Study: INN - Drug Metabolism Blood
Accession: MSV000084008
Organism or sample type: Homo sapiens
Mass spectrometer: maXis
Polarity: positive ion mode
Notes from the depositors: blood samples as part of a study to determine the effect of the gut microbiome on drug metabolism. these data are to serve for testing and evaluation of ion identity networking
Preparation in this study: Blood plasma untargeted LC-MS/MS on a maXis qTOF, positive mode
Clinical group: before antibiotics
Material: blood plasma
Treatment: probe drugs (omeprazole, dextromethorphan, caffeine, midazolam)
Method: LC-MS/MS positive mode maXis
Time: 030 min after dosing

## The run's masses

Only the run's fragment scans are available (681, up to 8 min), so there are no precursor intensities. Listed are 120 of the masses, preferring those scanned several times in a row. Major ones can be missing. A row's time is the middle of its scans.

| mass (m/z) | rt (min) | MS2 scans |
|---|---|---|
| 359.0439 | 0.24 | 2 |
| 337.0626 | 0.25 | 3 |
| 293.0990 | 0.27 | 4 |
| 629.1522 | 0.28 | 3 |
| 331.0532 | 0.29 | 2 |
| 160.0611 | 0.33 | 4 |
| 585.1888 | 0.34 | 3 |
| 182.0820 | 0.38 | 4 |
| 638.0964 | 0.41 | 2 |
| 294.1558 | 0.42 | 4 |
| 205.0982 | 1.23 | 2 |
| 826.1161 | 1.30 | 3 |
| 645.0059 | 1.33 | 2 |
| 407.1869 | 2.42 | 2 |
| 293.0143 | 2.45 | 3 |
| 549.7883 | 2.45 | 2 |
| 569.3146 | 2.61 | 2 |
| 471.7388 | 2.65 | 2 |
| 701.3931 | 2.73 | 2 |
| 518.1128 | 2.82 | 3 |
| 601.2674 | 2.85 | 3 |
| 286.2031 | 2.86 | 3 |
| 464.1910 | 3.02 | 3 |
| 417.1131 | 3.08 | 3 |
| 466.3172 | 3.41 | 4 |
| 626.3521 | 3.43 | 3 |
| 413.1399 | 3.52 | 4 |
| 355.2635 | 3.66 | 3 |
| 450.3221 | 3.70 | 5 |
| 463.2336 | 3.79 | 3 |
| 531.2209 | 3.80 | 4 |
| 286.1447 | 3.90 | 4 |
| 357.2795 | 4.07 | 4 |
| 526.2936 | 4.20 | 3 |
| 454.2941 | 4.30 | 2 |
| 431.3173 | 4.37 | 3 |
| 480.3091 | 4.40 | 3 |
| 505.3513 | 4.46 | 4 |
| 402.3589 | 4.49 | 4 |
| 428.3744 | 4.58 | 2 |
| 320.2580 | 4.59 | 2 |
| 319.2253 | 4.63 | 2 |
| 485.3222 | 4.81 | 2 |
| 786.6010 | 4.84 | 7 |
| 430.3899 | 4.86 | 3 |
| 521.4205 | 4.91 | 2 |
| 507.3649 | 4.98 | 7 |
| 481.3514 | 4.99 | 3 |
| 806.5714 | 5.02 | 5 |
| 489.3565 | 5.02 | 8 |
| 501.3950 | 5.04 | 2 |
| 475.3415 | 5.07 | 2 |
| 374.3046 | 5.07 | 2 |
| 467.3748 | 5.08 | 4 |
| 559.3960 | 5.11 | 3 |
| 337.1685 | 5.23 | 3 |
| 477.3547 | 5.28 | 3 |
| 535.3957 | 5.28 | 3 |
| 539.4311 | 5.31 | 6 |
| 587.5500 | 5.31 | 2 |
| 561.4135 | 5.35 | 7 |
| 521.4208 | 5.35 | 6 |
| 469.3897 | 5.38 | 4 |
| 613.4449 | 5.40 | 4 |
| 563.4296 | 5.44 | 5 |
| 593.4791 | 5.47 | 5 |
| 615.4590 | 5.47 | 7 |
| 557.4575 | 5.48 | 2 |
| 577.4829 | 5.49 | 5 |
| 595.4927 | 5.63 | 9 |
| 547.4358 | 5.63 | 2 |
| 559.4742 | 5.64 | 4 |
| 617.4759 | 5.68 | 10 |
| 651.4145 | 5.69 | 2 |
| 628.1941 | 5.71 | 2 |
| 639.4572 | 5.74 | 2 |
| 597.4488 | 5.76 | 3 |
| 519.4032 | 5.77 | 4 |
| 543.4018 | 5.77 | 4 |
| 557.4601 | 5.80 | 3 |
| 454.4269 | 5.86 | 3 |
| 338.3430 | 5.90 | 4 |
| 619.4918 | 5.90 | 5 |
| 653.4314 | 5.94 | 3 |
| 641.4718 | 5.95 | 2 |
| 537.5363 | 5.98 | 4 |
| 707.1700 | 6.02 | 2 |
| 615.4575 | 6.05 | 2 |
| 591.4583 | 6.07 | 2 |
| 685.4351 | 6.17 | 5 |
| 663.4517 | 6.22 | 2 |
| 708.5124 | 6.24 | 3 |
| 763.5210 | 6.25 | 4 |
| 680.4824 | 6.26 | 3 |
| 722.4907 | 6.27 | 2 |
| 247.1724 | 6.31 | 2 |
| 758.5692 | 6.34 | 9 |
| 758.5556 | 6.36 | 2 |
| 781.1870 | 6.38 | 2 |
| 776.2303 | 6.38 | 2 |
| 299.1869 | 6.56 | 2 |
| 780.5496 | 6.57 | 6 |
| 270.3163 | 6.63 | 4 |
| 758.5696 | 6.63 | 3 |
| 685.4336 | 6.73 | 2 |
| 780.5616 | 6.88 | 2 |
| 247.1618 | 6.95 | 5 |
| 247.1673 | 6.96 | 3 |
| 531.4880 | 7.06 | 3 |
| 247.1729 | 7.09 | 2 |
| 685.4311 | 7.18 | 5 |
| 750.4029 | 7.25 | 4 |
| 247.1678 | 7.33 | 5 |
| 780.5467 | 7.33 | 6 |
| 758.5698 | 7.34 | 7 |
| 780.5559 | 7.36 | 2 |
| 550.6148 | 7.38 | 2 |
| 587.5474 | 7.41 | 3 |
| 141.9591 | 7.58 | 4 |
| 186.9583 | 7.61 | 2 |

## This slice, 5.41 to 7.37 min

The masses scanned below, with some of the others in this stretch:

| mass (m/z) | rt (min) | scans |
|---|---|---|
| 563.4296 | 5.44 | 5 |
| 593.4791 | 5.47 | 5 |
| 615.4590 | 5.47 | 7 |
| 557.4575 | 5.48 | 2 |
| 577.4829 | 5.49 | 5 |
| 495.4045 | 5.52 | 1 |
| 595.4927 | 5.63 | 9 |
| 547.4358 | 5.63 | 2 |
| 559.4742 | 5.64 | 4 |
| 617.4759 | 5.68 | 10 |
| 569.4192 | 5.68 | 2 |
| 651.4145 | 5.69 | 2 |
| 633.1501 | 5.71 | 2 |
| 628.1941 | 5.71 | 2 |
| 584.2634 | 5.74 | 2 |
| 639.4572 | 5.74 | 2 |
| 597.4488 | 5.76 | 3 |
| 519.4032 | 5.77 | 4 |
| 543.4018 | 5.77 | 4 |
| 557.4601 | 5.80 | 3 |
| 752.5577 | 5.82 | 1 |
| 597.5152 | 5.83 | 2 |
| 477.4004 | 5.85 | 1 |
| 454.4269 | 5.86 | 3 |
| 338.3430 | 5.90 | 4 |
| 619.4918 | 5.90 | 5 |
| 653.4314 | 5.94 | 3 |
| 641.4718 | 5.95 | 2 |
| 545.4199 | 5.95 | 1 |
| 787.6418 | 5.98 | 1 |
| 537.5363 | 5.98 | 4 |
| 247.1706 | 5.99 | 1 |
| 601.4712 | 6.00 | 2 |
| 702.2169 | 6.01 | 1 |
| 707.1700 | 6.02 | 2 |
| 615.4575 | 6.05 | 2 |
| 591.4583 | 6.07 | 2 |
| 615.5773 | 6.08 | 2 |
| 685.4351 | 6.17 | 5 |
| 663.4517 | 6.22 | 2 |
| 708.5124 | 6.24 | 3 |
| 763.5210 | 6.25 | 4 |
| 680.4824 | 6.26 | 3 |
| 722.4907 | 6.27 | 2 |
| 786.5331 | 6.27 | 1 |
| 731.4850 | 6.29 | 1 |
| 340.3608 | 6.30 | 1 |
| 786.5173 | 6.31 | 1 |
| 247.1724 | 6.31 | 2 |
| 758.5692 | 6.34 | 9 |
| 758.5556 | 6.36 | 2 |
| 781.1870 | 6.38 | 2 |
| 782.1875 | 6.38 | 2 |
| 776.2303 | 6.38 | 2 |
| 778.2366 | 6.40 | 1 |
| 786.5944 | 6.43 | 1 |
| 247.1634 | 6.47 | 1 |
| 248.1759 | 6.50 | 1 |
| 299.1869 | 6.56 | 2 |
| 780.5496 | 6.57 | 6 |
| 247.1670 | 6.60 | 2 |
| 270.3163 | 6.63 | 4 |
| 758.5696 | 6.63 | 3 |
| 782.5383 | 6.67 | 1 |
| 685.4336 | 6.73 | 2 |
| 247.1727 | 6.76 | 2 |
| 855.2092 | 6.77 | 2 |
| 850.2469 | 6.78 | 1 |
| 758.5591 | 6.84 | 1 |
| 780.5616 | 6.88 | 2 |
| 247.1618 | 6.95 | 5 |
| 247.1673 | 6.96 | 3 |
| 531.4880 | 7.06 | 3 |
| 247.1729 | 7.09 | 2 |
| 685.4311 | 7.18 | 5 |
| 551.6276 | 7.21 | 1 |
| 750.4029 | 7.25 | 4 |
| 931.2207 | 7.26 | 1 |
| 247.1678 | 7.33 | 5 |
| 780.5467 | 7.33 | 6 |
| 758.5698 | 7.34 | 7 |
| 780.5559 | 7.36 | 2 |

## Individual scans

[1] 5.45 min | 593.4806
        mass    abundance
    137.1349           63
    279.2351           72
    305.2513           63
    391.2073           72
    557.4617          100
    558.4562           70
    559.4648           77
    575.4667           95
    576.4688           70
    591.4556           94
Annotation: Best ion formula, uncertain: C36H65O6+. Some main peaks are unassigned, so the spectrum may be mixed.

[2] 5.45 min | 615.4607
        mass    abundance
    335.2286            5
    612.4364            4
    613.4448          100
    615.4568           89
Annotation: Best ion formula, uncertain: C36H64NaO6+. A better scan would help confirm this.

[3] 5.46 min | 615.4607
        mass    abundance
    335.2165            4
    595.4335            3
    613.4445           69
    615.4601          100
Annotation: Likely formula C36H64O6 ([M+Na]+, ion C36H64NaO6+).

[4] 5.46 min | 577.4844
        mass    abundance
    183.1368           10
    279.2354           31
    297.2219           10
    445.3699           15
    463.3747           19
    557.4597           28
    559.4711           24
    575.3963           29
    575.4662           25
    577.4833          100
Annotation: The ion is C36H65O5+. A better scan would help confirm this.

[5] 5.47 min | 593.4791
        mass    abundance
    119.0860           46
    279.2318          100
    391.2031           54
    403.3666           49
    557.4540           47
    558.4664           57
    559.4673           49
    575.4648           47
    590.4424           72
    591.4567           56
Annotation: Appears at about the same time as scan 3, and the two masses fit one molecule, C36H64O6, as [M+Na]+ there and [M+H]+ here. So this ion is probably C36H65O6+.

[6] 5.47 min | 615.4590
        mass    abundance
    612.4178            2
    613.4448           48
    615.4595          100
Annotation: Best ion formula, uncertain: C36H64NaO6+.

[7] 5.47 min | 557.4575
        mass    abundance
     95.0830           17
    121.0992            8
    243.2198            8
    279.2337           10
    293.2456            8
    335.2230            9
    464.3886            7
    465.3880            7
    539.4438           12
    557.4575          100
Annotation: The ion is C36H61O4+. A better scan would help confirm this.

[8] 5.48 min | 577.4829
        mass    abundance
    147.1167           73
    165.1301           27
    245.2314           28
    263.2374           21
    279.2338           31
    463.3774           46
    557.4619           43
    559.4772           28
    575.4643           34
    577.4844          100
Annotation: Best ion formula, uncertain: C36H65O5+.

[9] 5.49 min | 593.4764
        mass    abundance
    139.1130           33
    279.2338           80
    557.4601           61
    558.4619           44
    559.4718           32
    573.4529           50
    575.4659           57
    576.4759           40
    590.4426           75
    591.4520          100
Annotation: Elutes with scan 3, and together they fit one molecule, C36H64O6, as [M+Na]+ there and [M+H]+ here. That would make the ion C36H65O6+.
Fragment ions:
139.1130 C9H15O+
279.2338 C18H31O2+
557.4601 C36H61O4+ (2 H2O lost)
575.4659 C36H63O5+ (H2O lost)

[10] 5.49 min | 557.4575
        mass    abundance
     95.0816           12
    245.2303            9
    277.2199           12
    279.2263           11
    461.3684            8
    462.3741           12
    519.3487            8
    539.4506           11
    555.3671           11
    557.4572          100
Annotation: The ion is C36H61O4+. A better scan would help confirm this.

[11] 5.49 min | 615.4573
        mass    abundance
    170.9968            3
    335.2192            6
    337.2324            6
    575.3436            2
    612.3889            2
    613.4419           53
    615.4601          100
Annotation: Best ion formula, uncertain: C36H64NaO6+. A better scan would help confirm this.

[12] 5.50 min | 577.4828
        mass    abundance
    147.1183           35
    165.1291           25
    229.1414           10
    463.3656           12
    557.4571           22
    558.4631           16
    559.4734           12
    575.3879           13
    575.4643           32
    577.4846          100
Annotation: The ion is C36H65O5+. A better scan would help confirm this.

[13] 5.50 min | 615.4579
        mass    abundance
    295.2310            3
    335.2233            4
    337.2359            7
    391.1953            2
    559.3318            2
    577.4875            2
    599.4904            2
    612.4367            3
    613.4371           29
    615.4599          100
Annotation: Best ion formula, uncertain: C36H64NaO6+. A better scan would help confirm this.

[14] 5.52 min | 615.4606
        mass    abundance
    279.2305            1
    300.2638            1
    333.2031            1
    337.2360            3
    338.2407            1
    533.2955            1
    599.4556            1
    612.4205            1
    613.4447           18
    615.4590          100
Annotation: Best ion formula, uncertain: C36H64NaO6+. A better scan would help confirm this.

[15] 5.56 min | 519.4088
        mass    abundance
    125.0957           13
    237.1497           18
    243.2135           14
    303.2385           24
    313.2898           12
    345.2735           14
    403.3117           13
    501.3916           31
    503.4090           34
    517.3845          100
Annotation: Unknown.

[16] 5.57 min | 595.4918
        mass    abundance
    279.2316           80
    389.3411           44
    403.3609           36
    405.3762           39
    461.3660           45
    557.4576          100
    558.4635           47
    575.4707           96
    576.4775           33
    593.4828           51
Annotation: Best ion formula, uncertain: C36H67O6+. A better scan would help confirm this. Confidence 0.74.
Fragment ions:
279.2316 C18H31O2+
389.3411 C26H45O2+
403.3609 C27H47O2+ (C9H20O4 lost)
405.3762 C27H49O2+ (C9H18O4 lost)

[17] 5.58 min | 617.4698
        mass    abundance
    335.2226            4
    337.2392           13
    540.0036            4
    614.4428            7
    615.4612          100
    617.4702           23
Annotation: Likely formula C36H66O6 ([M+Na]+, ion C36H66NaO6+).

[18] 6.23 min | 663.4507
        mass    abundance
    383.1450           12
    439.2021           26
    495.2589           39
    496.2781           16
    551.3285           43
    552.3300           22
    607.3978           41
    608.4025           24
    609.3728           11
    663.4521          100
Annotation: Tentatively Tris(2,4-di-tert-butylphenyl)phosphate, CC(C)(C)c1ccc(OP(=O)(Oc2ccc(C(C)(C)C)cc2C(C)(C)C)Oc2ccc(C(C)(C)C)cc2C(C)(C)C)c(C(C)(C)C)c1 or a related isomer (C42H63O4P, [M+H]+). Confidence 0.58.
Candidates for C42H63O4P [M+H]+, with the chance of each:
0.43 Tris(2,4-di-tert-butylphenyl)phosphate, CC(C)(C)c1ccc(OP(=O)(Oc2ccc(C(C)(C)C)cc2C(C)(C)C)Oc2ccc(C(C)(C)C)cc2C(C)(C)C)c(C(C)(C)C)c1
0.04 tris(2,6-ditert-butylphenyl) phosphate, CC(C)(C)c1cccc(C(C)(C)C)c1OP(=O)(Oc1c(C(C)(C)C)cccc1C(C)(C)C)Oc1c(C(C)(C)C)cccc1C(C)(C)C
0.53 other
Fragment ions:
383.1450 C22H24O4P+
439.2021 C26H32O4P+
551.3285 C34H48O4P+ (C8H16 lost)
607.3978 C38H56O4P+ (C4H8 lost)
663.4521 precursor

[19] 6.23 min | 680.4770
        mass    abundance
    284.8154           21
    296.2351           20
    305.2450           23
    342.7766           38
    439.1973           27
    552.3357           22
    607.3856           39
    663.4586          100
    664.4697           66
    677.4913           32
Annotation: Comes out with scan 18, and the two masses fit one molecule, C42H63O4P, as [M+H]+ there and [M+NH4]+ here. That would make the ion C42H67NO4P+.

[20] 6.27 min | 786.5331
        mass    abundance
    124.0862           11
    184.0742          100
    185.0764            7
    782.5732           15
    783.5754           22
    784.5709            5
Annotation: Likely formula C42H76NO10P ([M+H]+, ion C42H77NO10P+). Confidence 0.73.

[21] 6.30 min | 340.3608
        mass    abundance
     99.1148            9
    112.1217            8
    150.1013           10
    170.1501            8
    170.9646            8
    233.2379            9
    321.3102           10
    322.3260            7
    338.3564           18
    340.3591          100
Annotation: Best ion formula, uncertain: C22H46NO+. A better scan would help confirm this.

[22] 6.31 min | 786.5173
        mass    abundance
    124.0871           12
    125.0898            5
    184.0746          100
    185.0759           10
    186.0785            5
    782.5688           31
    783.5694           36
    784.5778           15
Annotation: Likely formula C42H76NO10P ([M+H]+, ion C42H77NO10P+). Confidence 0.73.

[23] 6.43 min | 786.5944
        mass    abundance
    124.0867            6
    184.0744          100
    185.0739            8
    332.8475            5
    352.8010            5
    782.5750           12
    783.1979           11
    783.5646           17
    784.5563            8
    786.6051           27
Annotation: Best ion formula, uncertain: C44H85NO8P+. Confidence 0.65.

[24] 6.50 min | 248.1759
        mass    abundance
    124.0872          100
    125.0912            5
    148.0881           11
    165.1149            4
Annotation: Best ion formula, uncertain: C16H23O2+. What was isolated is the M+1 isotope of that ion. Confidence 0.72.

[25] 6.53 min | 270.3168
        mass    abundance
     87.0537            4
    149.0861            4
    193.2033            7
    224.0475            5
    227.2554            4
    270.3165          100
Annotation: Best ion formula, uncertain: C18H40N+.

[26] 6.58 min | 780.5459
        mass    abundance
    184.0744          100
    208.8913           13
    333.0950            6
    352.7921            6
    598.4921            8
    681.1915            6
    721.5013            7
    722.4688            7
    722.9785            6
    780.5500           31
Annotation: Probably PC 36:5, C44H78NO8P, as [M+H]+. A better scan would help confirm this. Confidence 0.77.
Fragment ions:
722.4688 C40H69NO8P+ (C4H10 lost)
780.5500 precursor

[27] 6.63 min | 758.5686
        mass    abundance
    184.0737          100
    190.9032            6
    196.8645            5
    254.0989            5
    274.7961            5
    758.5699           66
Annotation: Fragments are those of a phosphatidylcholine. Mass fits PC 34:2, C42H80NO8P, as [M+H]+.

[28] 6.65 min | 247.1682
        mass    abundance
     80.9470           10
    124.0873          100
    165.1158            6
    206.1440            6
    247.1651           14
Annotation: Best ion formula, uncertain: C16H23O2+. Confidence 0.54.

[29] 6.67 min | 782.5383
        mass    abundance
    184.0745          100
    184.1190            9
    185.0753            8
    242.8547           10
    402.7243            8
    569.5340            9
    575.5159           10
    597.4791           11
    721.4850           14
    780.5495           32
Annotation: Best ion formula, uncertain: C43H77NO9P+.
Fragment ions:
569.5340 C39H69O2+
721.4850 C41H70O8P+ (C2H7NO lost)

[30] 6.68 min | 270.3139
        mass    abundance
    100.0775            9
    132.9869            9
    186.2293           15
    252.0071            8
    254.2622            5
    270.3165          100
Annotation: Best ion formula, uncertain: C18H40N+. A better scan would help confirm this.

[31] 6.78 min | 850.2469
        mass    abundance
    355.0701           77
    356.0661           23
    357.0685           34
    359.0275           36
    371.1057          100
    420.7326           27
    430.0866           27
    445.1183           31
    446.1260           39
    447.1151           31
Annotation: Likely siloxane background ion. A better scan would help confirm this. Confidence 0.91.

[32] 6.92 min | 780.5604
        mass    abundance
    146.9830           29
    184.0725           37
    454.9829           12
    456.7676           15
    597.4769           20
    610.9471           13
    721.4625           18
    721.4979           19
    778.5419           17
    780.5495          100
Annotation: Best ion formula, uncertain: C44H79NO8P+. A better scan would help confirm this.

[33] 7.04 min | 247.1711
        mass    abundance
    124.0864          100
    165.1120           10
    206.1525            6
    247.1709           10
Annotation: Best ion formula, uncertain: C16H23O2+. Confidence 0.54.

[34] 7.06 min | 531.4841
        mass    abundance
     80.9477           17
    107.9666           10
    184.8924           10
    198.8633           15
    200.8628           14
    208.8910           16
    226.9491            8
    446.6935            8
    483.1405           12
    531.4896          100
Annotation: The ion is C32H64N2NaO2+. This ion alone may not settle the call.

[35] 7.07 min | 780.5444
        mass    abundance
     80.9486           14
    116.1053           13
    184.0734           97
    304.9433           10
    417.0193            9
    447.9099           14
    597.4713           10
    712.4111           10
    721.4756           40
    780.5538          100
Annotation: Best ion formula, uncertain: C44H79NO8P+. A better scan would help confirm this. Confidence 0.58.
Fragment ions:
116.1053 C6H14NO+
184.0734 C5H15NO4P+
721.4756 C41H70O8P+ (C3H9N lost)
780.5538 precursor

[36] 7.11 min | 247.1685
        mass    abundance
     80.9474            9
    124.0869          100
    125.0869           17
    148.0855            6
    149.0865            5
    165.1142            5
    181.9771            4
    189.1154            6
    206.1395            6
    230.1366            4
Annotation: The ion is C12H19N6+. A better scan would help confirm this. Confidence 0.97.
Fragment ions:
124.0869 C6H10N3+ (C6H9N3 lost)
148.0855 C8H10N3+ (C4H9N3 lost)
165.1142 C8H13N4+ (C4H6N2 lost)
189.1154 C10H13N4+ (C2H6N2 lost)
206.1395 C10H16N5+ (C2H3N lost)

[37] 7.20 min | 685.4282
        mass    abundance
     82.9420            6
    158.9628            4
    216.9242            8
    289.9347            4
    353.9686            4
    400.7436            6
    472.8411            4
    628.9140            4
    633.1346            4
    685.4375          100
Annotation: Likely siloxane background ion. A better scan would help confirm this. Confidence 0.79.

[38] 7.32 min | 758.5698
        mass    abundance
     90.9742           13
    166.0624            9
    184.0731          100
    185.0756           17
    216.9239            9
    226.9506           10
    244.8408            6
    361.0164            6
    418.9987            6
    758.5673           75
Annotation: phosphatidylcholine; PC 34:2; C42H80NO8P; [M+H]+. Only the total of carbons and double bonds is known.
Fragment ions:
166.0624 C5H13NO3P+
184.0731 C5H15NO4P+
758.5673 precursor

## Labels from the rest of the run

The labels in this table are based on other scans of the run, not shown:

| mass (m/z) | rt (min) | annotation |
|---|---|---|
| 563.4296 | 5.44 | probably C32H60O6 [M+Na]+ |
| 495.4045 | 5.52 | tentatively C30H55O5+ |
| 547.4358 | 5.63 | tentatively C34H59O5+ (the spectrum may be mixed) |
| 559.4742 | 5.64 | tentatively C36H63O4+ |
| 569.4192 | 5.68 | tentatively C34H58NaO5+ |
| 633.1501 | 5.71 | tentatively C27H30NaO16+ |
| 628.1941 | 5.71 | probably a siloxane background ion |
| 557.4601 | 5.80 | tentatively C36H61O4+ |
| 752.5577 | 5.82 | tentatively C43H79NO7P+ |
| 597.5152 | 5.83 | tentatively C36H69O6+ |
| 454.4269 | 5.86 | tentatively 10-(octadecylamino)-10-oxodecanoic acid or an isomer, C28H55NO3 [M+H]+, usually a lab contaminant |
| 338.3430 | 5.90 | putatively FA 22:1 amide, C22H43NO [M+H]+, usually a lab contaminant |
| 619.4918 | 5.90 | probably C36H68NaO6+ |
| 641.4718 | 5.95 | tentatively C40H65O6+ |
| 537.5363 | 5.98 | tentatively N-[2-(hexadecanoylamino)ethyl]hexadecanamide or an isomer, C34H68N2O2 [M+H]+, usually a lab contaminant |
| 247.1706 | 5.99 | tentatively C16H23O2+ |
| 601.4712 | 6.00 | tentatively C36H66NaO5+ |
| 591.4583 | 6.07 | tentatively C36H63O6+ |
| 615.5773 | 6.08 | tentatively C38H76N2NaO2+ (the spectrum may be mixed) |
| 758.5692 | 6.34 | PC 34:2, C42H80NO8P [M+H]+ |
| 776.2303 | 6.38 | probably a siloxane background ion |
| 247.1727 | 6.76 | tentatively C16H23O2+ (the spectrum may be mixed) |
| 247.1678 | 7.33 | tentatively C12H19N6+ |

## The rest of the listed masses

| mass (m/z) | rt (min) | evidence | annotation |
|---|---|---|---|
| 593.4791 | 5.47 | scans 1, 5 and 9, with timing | probably [M+H]+ of the molecule that gives 615.4590 (C36H64O6) |
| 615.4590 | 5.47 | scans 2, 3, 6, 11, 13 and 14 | probably C36H64O6 [M+Na]+ |
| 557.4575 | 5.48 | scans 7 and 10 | probably C36H61O4+ |
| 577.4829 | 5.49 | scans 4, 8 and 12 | probably C36H65O5+ |
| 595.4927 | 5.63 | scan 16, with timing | probably [M+H]+ of the molecule that gives 617.4759 (C36H66O6) |
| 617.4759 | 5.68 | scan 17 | probably C36H66O6 [M+Na]+ |
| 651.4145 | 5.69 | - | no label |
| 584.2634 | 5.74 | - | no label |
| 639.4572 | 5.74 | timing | probably [M+2Na-H]+ of the molecule that gives 617.4759 (C36H66O6) |
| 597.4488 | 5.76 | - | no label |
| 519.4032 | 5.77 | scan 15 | no label |
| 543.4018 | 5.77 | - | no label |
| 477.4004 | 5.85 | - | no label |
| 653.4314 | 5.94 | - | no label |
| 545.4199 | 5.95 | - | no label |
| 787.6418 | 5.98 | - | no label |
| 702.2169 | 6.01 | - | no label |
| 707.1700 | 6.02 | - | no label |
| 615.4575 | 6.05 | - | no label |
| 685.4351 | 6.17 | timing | probably [M+Na]+ of the molecule that gives 663.4517 (tentatively Tris(2,4-di-tert-butylphenyl)phosphate or an isomer), usually a lab contaminant |
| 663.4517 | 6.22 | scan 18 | tentatively Tris(2,4-di-tert-butylphenyl)phosphate or an isomer, C42H63O4P [M+H]+, usually a lab contaminant |
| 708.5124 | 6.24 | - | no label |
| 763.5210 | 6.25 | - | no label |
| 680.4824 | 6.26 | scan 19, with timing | probably [M+NH4]+ of the molecule that gives 663.4517 (tentatively Tris(2,4-di-tert-butylphenyl)phosphate or an isomer), usually a lab contaminant |
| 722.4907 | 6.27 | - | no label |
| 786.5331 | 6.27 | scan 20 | probably C42H76NO10P [M+H]+ |
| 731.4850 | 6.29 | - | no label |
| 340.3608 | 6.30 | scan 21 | tentatively C22H46NO+ |
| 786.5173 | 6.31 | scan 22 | probably C42H76NO10P [M+H]+ |
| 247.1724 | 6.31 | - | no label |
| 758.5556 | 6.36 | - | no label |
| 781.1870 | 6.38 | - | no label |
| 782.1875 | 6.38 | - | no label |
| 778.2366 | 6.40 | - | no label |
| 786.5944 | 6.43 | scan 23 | tentatively C44H85NO8P+ |
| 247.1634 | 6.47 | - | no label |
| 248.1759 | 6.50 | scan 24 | perhaps an isotope peak of C16H23O2+ |
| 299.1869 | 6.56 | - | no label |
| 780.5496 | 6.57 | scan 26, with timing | likely PC 36:5, C44H78NO8P [M+H]+, though it may just be [M+Na]+ of the molecule that gives 758.5696 (PC 34:2) |
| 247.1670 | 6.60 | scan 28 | tentatively C16H23O2+ |
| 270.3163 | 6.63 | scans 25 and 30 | tentatively C18H40N+ |
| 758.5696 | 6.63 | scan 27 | PC 34:2, C42H80NO8P [M+H]+ |
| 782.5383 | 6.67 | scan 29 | tentatively C43H77NO9P+ |
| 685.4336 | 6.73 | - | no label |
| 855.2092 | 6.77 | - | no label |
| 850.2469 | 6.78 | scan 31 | probably a siloxane background ion |
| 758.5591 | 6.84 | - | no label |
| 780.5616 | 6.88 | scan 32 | tentatively C44H79NO8P+ |
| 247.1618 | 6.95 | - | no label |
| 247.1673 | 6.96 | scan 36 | probably C12H19N6+ |
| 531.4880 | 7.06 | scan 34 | probably C32H64N2NaO2+ |
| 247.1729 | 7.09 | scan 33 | tentatively C16H23O2+ |
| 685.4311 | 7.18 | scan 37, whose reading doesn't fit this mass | no label |
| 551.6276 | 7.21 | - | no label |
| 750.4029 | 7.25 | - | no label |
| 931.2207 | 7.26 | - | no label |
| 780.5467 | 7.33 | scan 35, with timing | tentatively C44H79NO8P+, though it may just be [M+Na]+ of the molecule that gives 758.5698 (PC 34:2) |
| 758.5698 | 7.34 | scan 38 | PC 34:2, C42H80NO8P [M+H]+ |
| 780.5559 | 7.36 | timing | probably [M+Na]+ of the molecule that gives 758.5698 (PC 34:2) |

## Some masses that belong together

- At 5.47 min, 2 masses probably come from one molecule, C36H64O6: 615.4590 [M+Na]+ and 593.4791 [M+H]+.
- At 5.68 min, 3 masses probably come from one molecule, C36H66O6: 617.4759 [M+Na]+, 595.4927 [M+H]+ and 639.4572 [M+2Na-H]+.
- At 6.22 min, 3 masses probably come from one molecule, tentatively Tris(2,4-di-tert-butylphenyl)phosphate or an isomer (C42H63O4P), usually a lab contaminant: 663.4517 [M+H]+, 685.4351 [M+Na]+ and 680.4824 [M+NH4]+.
- At 7.34 min, 2 masses probably come from one molecule, PC 34:2 (C42H80NO8P): 758.5698 [M+H]+ and 780.5559 [M+Na]+.